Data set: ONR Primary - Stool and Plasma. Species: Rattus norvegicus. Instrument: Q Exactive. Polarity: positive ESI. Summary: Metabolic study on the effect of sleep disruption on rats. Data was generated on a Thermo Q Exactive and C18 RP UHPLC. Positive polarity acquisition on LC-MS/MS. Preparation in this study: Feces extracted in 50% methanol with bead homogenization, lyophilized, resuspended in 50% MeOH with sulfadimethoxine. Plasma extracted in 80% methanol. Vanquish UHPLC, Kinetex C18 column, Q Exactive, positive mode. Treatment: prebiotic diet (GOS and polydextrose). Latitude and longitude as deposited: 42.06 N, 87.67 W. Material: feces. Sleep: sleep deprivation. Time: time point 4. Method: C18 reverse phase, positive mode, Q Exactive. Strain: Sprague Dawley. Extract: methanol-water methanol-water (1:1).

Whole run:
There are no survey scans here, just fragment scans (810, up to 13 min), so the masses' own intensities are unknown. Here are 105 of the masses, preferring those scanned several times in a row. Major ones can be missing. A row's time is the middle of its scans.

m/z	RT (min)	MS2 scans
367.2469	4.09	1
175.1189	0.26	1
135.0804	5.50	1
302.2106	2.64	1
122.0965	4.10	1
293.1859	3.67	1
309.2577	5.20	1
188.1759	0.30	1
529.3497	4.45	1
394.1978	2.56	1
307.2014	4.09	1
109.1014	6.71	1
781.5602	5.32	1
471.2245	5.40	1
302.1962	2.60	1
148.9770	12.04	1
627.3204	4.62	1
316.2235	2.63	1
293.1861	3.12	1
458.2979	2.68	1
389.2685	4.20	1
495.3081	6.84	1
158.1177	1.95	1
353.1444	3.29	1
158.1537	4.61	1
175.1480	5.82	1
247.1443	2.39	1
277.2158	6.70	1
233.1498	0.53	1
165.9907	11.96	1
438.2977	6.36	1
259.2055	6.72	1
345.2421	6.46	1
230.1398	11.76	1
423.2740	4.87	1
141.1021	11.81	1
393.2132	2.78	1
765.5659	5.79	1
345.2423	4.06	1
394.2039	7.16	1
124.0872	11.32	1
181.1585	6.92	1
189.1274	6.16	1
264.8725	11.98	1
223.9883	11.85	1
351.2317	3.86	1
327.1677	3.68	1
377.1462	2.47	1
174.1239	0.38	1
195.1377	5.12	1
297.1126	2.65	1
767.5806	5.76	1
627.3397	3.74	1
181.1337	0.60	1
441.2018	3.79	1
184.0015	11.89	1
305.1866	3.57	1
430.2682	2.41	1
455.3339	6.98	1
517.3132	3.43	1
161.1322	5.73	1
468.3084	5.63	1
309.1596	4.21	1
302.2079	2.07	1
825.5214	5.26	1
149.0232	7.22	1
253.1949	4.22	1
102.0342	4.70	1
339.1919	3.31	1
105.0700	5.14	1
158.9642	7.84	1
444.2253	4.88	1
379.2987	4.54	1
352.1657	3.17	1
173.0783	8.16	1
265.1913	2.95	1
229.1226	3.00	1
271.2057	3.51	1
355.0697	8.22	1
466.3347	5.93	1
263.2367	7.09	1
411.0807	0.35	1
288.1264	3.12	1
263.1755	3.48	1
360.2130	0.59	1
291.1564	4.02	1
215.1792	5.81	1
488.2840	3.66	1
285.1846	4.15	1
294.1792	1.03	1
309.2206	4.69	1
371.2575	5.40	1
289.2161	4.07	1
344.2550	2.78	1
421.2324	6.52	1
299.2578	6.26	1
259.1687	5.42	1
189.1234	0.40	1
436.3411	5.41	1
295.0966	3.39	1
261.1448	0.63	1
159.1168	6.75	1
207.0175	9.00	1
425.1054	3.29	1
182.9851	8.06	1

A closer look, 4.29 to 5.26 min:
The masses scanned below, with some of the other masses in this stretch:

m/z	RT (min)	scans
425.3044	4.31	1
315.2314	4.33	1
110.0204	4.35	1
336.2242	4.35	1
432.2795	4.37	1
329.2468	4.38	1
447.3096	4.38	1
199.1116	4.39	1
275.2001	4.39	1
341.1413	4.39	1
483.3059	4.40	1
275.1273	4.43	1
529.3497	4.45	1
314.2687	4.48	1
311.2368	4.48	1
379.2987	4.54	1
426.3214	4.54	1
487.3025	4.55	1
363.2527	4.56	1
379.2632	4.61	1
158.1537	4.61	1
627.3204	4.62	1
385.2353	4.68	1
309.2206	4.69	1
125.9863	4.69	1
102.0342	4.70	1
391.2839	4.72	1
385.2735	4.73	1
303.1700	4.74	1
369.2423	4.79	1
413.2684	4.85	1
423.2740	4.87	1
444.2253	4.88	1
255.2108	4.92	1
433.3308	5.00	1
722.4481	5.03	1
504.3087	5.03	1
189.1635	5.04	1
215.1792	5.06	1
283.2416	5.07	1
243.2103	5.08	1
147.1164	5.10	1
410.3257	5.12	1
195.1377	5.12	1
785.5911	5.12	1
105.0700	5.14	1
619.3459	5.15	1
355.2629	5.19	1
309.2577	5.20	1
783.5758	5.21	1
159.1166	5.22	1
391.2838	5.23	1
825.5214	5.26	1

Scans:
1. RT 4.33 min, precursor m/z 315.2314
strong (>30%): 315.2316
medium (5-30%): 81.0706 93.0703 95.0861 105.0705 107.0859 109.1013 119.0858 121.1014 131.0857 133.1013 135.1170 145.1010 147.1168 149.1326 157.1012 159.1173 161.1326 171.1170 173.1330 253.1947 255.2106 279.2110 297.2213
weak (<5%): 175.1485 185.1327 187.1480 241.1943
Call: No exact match. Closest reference: pregnenolone, CC(=O)C1CCC2C3CC=C4CC(O)CCC4(C)C3CCC12C ([M+H]+ 317.2475), shifted by -2.0157 (-H2). So [M+H]+ of C21H30O2. Likely change: two fewer hydrogens (one more ring or double bond). The link is tentative.
Assigned peaks: 315.2316: precursor; 297.2213: C21H29O+ loss of H2O; 279.2110: C21H27+ loss of 2 H2O; 255.2106: C19H27+ loss of C2H4O2; 253.1947: C19H25+ loss of C2H6O2; 187.1480: C14H19+; 185.1327: C14H17+; 175.1485: C13H19+; 173.1330: C13H17+; 171.1170: C13H15+; 161.1326: C12H17+; 159.1173: C12H15+; 157.1012: C12H13+; 149.1326: C11H17+; 147.1168: C11H15+; 145.1010: C11H13+; 135.1170: C10H15+; 133.1013: C10H13+; 131.0857: C10H11+; 121.1014: C9H13+; 119.0858: C9H11+; 109.1013: C8H13+; 107.0859: C8H11+; 105.0705: C8H9+; 95.0861: C7H11+; 93.0703: C7H9+; 81.0706: C6H9+

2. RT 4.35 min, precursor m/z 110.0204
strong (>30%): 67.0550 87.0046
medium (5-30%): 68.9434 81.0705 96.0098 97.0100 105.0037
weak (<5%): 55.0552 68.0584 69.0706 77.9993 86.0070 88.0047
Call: Reads as inorganic or metal-containing ion. A better scan would help confirm this.

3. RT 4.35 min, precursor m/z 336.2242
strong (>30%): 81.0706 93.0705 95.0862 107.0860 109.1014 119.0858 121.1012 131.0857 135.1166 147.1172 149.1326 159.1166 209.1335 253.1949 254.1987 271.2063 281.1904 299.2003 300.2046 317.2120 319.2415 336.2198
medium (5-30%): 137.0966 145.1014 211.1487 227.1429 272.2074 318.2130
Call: C20H31O4+; most likely C20H30O4 as [M+H]+. No structure assigned. The selected precursor is its M+1 isotope peak.

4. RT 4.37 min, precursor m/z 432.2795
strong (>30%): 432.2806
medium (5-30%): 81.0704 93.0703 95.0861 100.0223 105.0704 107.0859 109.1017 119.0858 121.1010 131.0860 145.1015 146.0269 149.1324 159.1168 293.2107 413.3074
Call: Tentative composition C24H40NaO5+. The selected precursor is its M+1 isotope peak.

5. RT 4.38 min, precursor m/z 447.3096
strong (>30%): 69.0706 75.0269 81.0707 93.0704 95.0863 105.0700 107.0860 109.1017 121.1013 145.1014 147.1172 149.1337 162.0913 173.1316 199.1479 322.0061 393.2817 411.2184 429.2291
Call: Tentative composition C27H43O5+.
Assigned peaks: 199.1479: C15H19+; 149.1337: C11H17+; 147.1172: C11H15+; 145.1014: C11H13+; 121.1013: C9H13+; 109.1017: C8H13+; 107.0860: C8H11+; 105.0700: C8H9+; 95.0863: C7H11+; 93.0704: C7H9+; 81.0707: C6H9+; 69.0706: C5H9+

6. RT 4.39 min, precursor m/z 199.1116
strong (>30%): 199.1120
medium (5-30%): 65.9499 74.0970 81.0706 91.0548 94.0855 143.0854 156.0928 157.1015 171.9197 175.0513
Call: Tentative composition C14H15O+. A better scan would help confirm this.
Assigned peaks: 199.1120: precursor; 157.1015: C12H13+ loss of C2H2O; 156.0928: C12H12+•; 143.0854: C11H11+ loss of C3H4O; 91.0548: C7H7+; 81.0706: C6H9+

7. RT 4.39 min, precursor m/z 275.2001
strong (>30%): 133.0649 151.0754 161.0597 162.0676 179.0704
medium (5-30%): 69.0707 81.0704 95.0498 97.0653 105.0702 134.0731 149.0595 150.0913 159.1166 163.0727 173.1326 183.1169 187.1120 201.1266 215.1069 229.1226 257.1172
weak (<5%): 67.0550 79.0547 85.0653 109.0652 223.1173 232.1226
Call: Tentative composition C18H27O2+.
Assigned peaks: 187.1120: C13H15O+ loss of C5H12O; 173.1326: C13H17+; 162.0676: C10H10O2+•; 161.0597: C10H9O2+; 159.1166: C12H15+; 151.0754: C9H11O2+; 149.0595: C9H9O2+; 134.0731: C9H10O+•; 133.0649: C9H9O+; 109.0652: C7H9O+; 105.0702: C8H9+; 97.0653: C6H9O+; 95.0498: C6H7O+; 85.0653: C5H9O+; 81.0704: C6H9+; 79.0547: C6H7+; 69.0707: C5H9+; 67.0550: C5H7+

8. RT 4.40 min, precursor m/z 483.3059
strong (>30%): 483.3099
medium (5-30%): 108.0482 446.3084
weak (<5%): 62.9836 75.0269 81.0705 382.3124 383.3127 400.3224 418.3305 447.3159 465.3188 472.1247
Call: Tentative composition C28H44NaO5+. Another ion of the same compound would help confirm this.

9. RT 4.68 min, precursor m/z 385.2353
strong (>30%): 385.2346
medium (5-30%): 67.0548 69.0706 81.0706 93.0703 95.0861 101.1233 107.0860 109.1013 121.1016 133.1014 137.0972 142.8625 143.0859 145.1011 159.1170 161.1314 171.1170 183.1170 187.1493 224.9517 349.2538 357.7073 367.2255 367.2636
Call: Tentative composition C22H34NaO4+.
Assigned peaks: 385.2346: precursor; 367.2255: C22H32NaO3+ loss of H2O; 187.1493: C14H19+; 183.1170: C14H15+; 171.1170: C13H15+; 159.1170: C12H15+; 145.1011: C11H13+; 143.0859: C11H11+; 137.0972: C9H13O+; 133.1014: C10H13+; 121.1016: C9H13+; 109.1013: C8H13+; 107.0860: C8H11+; 95.0861: C7H11+; 93.0703: C7H9+; 81.0706: C6H9+; 69.0706: C5H9+; 67.0548: C5H7+

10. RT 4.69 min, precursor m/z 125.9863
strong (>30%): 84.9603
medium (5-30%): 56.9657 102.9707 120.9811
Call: Likely calcium adduct ion: CaC3H4NO2+.

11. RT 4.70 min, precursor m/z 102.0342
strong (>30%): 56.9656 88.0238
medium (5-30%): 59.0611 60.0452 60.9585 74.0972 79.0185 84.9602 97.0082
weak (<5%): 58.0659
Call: No annotation.

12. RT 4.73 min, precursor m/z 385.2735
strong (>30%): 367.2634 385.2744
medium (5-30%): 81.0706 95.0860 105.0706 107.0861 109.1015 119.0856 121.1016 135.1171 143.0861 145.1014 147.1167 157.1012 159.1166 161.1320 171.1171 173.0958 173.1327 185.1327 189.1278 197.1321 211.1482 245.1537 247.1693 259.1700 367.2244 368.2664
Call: The ion is C25H37O3+. Class: Steroids and steroid derivatives.
Assigned peaks: 385.2744: precursor; 367.2634: C25H35O2+ loss of H2O; 259.1700: C17H23O2+; 247.1693: C16H23O2+; 245.1537: C16H21O2+; 211.1482: C16H19+; 197.1321: C15H17+; 189.1278: C13H17O+; 185.1327: C14H17+; 173.1327: C13H17+; 173.0958: C12H13O+; 171.1171: C13H15+; 161.1320: C12H17+; 159.1166: C12H15+; 157.1012: C12H13+; 147.1167: C11H15+; 145.1014: C11H13+; 143.0861: C11H11+; 135.1171: C10H15+; 121.1016: C9H13+; 119.0856: C9H11+; 109.1015: C8H13+; 107.0861: C8H11+; 105.0706: C8H9+; 95.0860: C7H11+; 81.0706: C6H9+

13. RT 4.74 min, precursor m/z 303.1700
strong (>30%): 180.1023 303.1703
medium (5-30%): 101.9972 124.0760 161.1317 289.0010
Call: C17H23N2O3+; most likely C17H22N2O3 as [M+H]+. No structure assigned.
Chance of each structure for C17H22N2O3 [M+H]+: 0.23 CCCn1c(C)cc(=O)c(O)c1CNc1ccc(OC)cc1; 0.07 CC(=O)c1ccc(N(C)C)cc1OCc1ncoc1C(C)C; 0.03 C=CCN(CC=C)C(=O)N(C)CC1COc2ccccc2O1; 0.67 something else
Assigned peaks: 303.1703: precursor; 180.1023: C10H14NO2+; 124.0760: C7H10NO+

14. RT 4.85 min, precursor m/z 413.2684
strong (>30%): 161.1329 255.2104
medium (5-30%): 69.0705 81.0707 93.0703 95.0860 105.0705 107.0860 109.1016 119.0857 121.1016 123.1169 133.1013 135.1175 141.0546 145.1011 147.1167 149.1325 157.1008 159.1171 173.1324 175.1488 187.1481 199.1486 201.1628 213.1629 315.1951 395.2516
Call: The ion is C26H37O4+. Class: Steroids and steroid derivatives.
Assigned peaks: 315.1951: C20H27O3+ loss of C6H10O; 255.2104: C19H27+; 199.1486: C15H19+; 187.1481: C14H19+; 175.1488: C13H19+; 173.1324: C13H17+; 161.1329: C12H17+; 159.1171: C12H15+; 157.1008: C12H13+; 149.1325: C11H17+; 147.1167: C11H15+; 145.1011: C11H13+; 141.0546: C7H9O3+; 135.1175: C10H15+; 133.1013: C10H13+; 123.1169: C9H15+; 121.1016: C9H13+; 119.0857: C9H11+; 109.1016: C8H13+; 107.0860: C8H11+; 105.0705: C8H9+; 95.0860: C7H11+; 93.0703: C7H9+; 81.0707: C6H9+; 69.0705: C5H9+

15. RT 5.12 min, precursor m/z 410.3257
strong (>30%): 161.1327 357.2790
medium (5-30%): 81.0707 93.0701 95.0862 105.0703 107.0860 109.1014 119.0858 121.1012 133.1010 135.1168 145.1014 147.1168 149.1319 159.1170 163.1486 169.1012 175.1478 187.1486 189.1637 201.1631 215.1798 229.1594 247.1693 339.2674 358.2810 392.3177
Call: [M+NH4]+ of C24H40O4; probably Deoxycholic acid, CC(CCC(=O)O)C1CCC2C3CCC4CC(O)CCC4(C)C3CC(O)C12C or a near isomer. Class: Steroids and steroid derivatives.
Chance of each structure for C24H40O4 [M+NH4]+: 0.26 Deoxycholic acid, CC(CCC(=O)O)C1CCC2C3CCC4CC(O)CCC4(C)C3CC(O)C12C; 0.08 Hyodeoxycholic acid, CC(CCC(=O)O)C1CCC2C3CC(O)C4CC(O)CCC4(C)C3CCC12C; 0.08 ChenoDeoxyCholic acid, CC(CCC(=O)O)C1CCC2C3C(O)CC4CC(O)CCC4(C)C3CCC12C; 0.04 CC(CCC(=O)O)C1CCC2C3CCC4CC(O)CCC4(C)C3C(O)CC12C; 0.04 11beta,12beta-Dihydroxy-5beta-cholan-24-oic Acid, CC(CCC(=O)O)C1CCC2C3CCC4CCCCC4(C)C3C(O)C(O)C12C; 0.50 something else
Assigned peaks: 392.3177: C24H42NO3+ loss of H2O; 357.2790: C24H37O2+ loss of 2 H2O + NH3; 339.2674: C24H35O+; 215.1798: C16H23+; 189.1637: C14H21+; 187.1486: C14H19+; 175.1478: C13H19+; 169.1012: C13H13+; 163.1486: C12H19+; 161.1327: C12H17+; 159.1170: C12H15+; 149.1319: C11H17+; 147.1168: C11H15+; 145.1014: C11H13+; 135.1168: C10H15+; 133.1010: C10H13+; 121.1012: C9H13+; 119.0858: C9H11+; 109.1014: C8H13+; 107.0860: C8H11+; 105.0703: C8H9+; 95.0862: C7H11+; 93.0701: C7H9+; 81.0707: C6H9+

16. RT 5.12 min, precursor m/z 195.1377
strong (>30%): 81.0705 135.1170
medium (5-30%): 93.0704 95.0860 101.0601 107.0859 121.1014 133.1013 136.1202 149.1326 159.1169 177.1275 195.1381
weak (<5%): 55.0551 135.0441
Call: The ion is C12H19O2+. Class: Lactones.
Assigned peaks: 195.1381: precursor; 177.1275: C12H17O+ loss of H2O; 159.1169: C12H15+ loss of 2 H2O; 149.1326: C11H17+ loss of CH2O2; 135.1170: C10H15+ loss of C2H4O2; 133.1013: C10H13+ loss of C2H6O2; 121.1014: C9H13+ loss of C3H6O2; 107.0859: C8H11+ loss of C4H8O2; 101.0601: C5H9O2+ loss of C7H10; 95.0860: C7H11+; 93.0704: C7H9+; 81.0705: C6H9+; 55.0551: C4H7+

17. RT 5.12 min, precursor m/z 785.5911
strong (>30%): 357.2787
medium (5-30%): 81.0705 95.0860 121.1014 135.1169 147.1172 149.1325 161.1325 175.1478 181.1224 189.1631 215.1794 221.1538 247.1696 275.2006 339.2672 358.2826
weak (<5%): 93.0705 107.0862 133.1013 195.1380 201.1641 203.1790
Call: Comes out with scan 15, and the two masses fit one molecule, C24H40O4, as [M+NH4]+ there and [2M+H]+ here. That would make the ion C48H81O8+.
Assigned peaks: 357.2787: C24H37O2+; 275.2006: C18H27O2+; 247.1696: C16H23O2+; 221.1538: C14H21O2+; 215.1794: C16H23+; 203.1790: C15H23+; 201.1641: C15H21+; 195.1380: C12H19O2+; 181.1224: C11H17O2+; 175.1478: C13H19+; 161.1325: C12H17+; 149.1325: C11H17+; 147.1172: C11H15+; 135.1169: C10H15+; 133.1013: C10H13+; 121.1014: C9H13+; 107.0862: C8H11+; 95.0860: C7H11+; 93.0705: C7H9+; 81.0705: C6H9+

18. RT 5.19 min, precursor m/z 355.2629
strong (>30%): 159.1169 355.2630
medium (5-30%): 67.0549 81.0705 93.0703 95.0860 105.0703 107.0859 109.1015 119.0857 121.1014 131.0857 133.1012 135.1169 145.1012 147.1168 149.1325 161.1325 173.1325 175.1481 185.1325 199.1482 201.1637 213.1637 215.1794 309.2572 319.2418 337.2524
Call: The ion is C24H35O2+. May be an in-source fragment.
Assigned peaks: 355.2630: precursor; 337.2524: C24H33O+ loss of H2O; 319.2418: C24H31+ loss of 2 H2O; 309.2572: C23H33+ loss of CH2O2; 215.1794: C16H23+; 213.1637: C16H21+; 201.1637: C15H21+; 199.1482: C15H19+; 185.1325: C14H17+; 175.1481: C13H19+; 173.1325: C13H17+; 161.1325: C12H17+; 159.1169: C12H15+; 149.1325: C11H17+; 147.1168: C11H15+; 145.1012: C11H13+; 135.1169: C10H15+; 133.1012: C10H13+; 131.0857: C10H11+; 121.1014: C9H13+; 119.0857: C9H11+; 109.1015: C8H13+; 107.0859: C8H11+; 105.0703: C8H9+; 95.0860: C7H11+; 93.0703: C7H9+; 81.0705: C6H9+; 67.0549: C5H7+

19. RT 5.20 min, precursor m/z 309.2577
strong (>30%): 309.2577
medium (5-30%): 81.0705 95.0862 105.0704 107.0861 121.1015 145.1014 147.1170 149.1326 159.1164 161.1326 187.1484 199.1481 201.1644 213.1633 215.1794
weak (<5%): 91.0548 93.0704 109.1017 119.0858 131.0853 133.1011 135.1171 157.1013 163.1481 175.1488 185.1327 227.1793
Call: The ion is C23H33+. Another ion of the same compound would help confirm this.
Assigned peaks: 309.2577: precursor; 227.1793: C17H23+ loss of C6H10; 215.1794: C16H23+ loss of C7H10; 213.1633: C16H21+ loss of C7H12; 201.1644: C15H21+; 199.1481: C15H19+; 187.1484: C14H19+; 185.1327: C14H17+; 175.1488: C13H19+; 163.1481: C12H19+; 161.1326: C12H17+; 159.1164: C12H15+; 157.1013: C12H13+; 149.1326: C11H17+; 147.1170: C11H15+; 145.1014: C11H13+; 135.1171: C10H15+; 133.1011: C10H13+; 131.0853: C10H11+; 121.1015: C9H13+; 119.0858: C9H11+; 109.1017: C8H13+; 107.0861: C8H11+; 105.0704: C8H9+; 95.0862: C7H11+; 93.0704: C7H9+; 91.0548: C7H7+; 81.0705: C6H9+

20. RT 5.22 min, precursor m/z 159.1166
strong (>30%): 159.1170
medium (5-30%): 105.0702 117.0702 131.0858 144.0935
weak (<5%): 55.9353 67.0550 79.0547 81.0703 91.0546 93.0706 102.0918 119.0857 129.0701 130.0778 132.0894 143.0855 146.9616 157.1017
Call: The ion is C12H15+. May be an in-source fragment.
Assigned peaks: 159.1170: precursor; 144.0935: C11H12+•; 143.0855: C11H11+ loss of CH4; 131.0858: C10H11+ loss of C2H4; 130.0778: C10H10+•; 129.0701: C10H9+ loss of C2H6; 119.0857: C9H11+ loss of C3H4; 117.0702: C9H9+ loss of C3H6; 105.0702: C8H9+ loss of C4H6; 93.0706: C7H9+ loss of C5H6; 91.0546: C7H7+ loss of C5H8; 81.0703: C6H9+ loss of C6H6; 79.0547: C6H7+ loss of C6H8; 67.0550: C5H7+ loss of C7H8

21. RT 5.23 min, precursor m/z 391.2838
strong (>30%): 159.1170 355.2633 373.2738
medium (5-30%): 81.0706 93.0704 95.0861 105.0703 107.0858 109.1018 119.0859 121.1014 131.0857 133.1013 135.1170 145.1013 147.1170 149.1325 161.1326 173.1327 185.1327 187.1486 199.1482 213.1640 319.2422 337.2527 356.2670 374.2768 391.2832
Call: The ion is C24H39O4+. Class: Steroids and steroid derivatives.
Assigned peaks: 391.2832: precursor; 373.2738: C24H37O3+ loss of H2O; 355.2633: C24H35O2+ loss of 2 H2O; 337.2527: C24H33O+ loss of 3 H2O; 319.2422: C24H31+; 213.1640: C16H21+; 199.1482: C15H19+; 187.1486: C14H19+; 185.1327: C14H17+; 173.1327: C13H17+; 161.1326: C12H17+; 159.1170: C12H15+; 149.1325: C11H17+; 147.1170: C11H15+; 145.1013: C11H13+; 135.1170: C10H15+; 133.1013: C10H13+; 131.0857: C10H11+; 121.1014: C9H13+; 119.0859: C9H11+; 109.1018: C8H13+; 107.0858: C8H11+; 105.0703: C8H9+; 95.0861: C7H11+; 93.0704: C7H9+; 81.0706: C6H9+

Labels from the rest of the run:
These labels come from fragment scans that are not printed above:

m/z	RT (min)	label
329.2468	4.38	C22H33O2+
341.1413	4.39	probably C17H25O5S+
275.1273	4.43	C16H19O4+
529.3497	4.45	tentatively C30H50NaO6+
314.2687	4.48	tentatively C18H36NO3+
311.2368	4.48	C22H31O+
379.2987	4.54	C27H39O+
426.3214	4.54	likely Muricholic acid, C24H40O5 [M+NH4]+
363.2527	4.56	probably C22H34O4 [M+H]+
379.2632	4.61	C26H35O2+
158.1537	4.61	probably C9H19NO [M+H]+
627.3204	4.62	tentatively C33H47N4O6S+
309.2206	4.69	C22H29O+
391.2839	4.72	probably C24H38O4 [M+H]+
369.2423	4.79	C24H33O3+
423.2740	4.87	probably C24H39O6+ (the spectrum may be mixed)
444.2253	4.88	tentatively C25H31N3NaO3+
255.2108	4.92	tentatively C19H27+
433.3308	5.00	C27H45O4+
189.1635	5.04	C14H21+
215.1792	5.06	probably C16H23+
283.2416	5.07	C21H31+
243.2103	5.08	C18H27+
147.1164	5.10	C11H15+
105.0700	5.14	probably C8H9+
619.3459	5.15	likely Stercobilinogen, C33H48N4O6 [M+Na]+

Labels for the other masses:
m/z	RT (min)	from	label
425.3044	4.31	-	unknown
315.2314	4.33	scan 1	probably C21H30O2 [M+H]+
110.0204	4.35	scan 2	probably an inorganic or metal-containing ion
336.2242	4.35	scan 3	perhaps an isotope peak of C20H31O4+
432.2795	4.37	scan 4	perhaps an isotope peak of C24H40NaO5+
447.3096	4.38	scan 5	tentatively C27H43O5+
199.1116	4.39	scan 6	tentatively C14H15O+
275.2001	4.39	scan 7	tentatively C18H27O2+
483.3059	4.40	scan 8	tentatively C28H44NaO5+
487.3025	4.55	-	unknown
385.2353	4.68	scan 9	tentatively C22H34NaO4+
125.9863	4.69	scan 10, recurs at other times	probably a calcium adduct ion (perhaps background, or a peak's tail)
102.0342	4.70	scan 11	unknown
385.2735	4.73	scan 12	C25H37O3+
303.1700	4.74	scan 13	probably C17H22N2O3 [M+H]+
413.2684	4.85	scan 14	C26H37O4+
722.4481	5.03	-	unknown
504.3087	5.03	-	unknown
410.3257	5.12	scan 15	likely Deoxycholic acid or an isomer, C24H40O4 [M+NH4]+
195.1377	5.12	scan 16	C12H19O2+
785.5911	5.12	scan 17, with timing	probably [2M+H]+ of the molecule that gives 410.3257 (likely Deoxycholic acid or an isomer)
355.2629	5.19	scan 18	C24H35O2+
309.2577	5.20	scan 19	probably C23H33+
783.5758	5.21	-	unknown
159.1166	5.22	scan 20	C12H15+
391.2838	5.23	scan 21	C24H39O4+
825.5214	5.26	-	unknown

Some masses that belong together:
- At 5.12 min, 2 masses probably come from one molecule, likely Deoxycholic acid or an isomer (C24H40O4): 410.3257 [M+NH4]+ and 785.5911 [2M+H]+.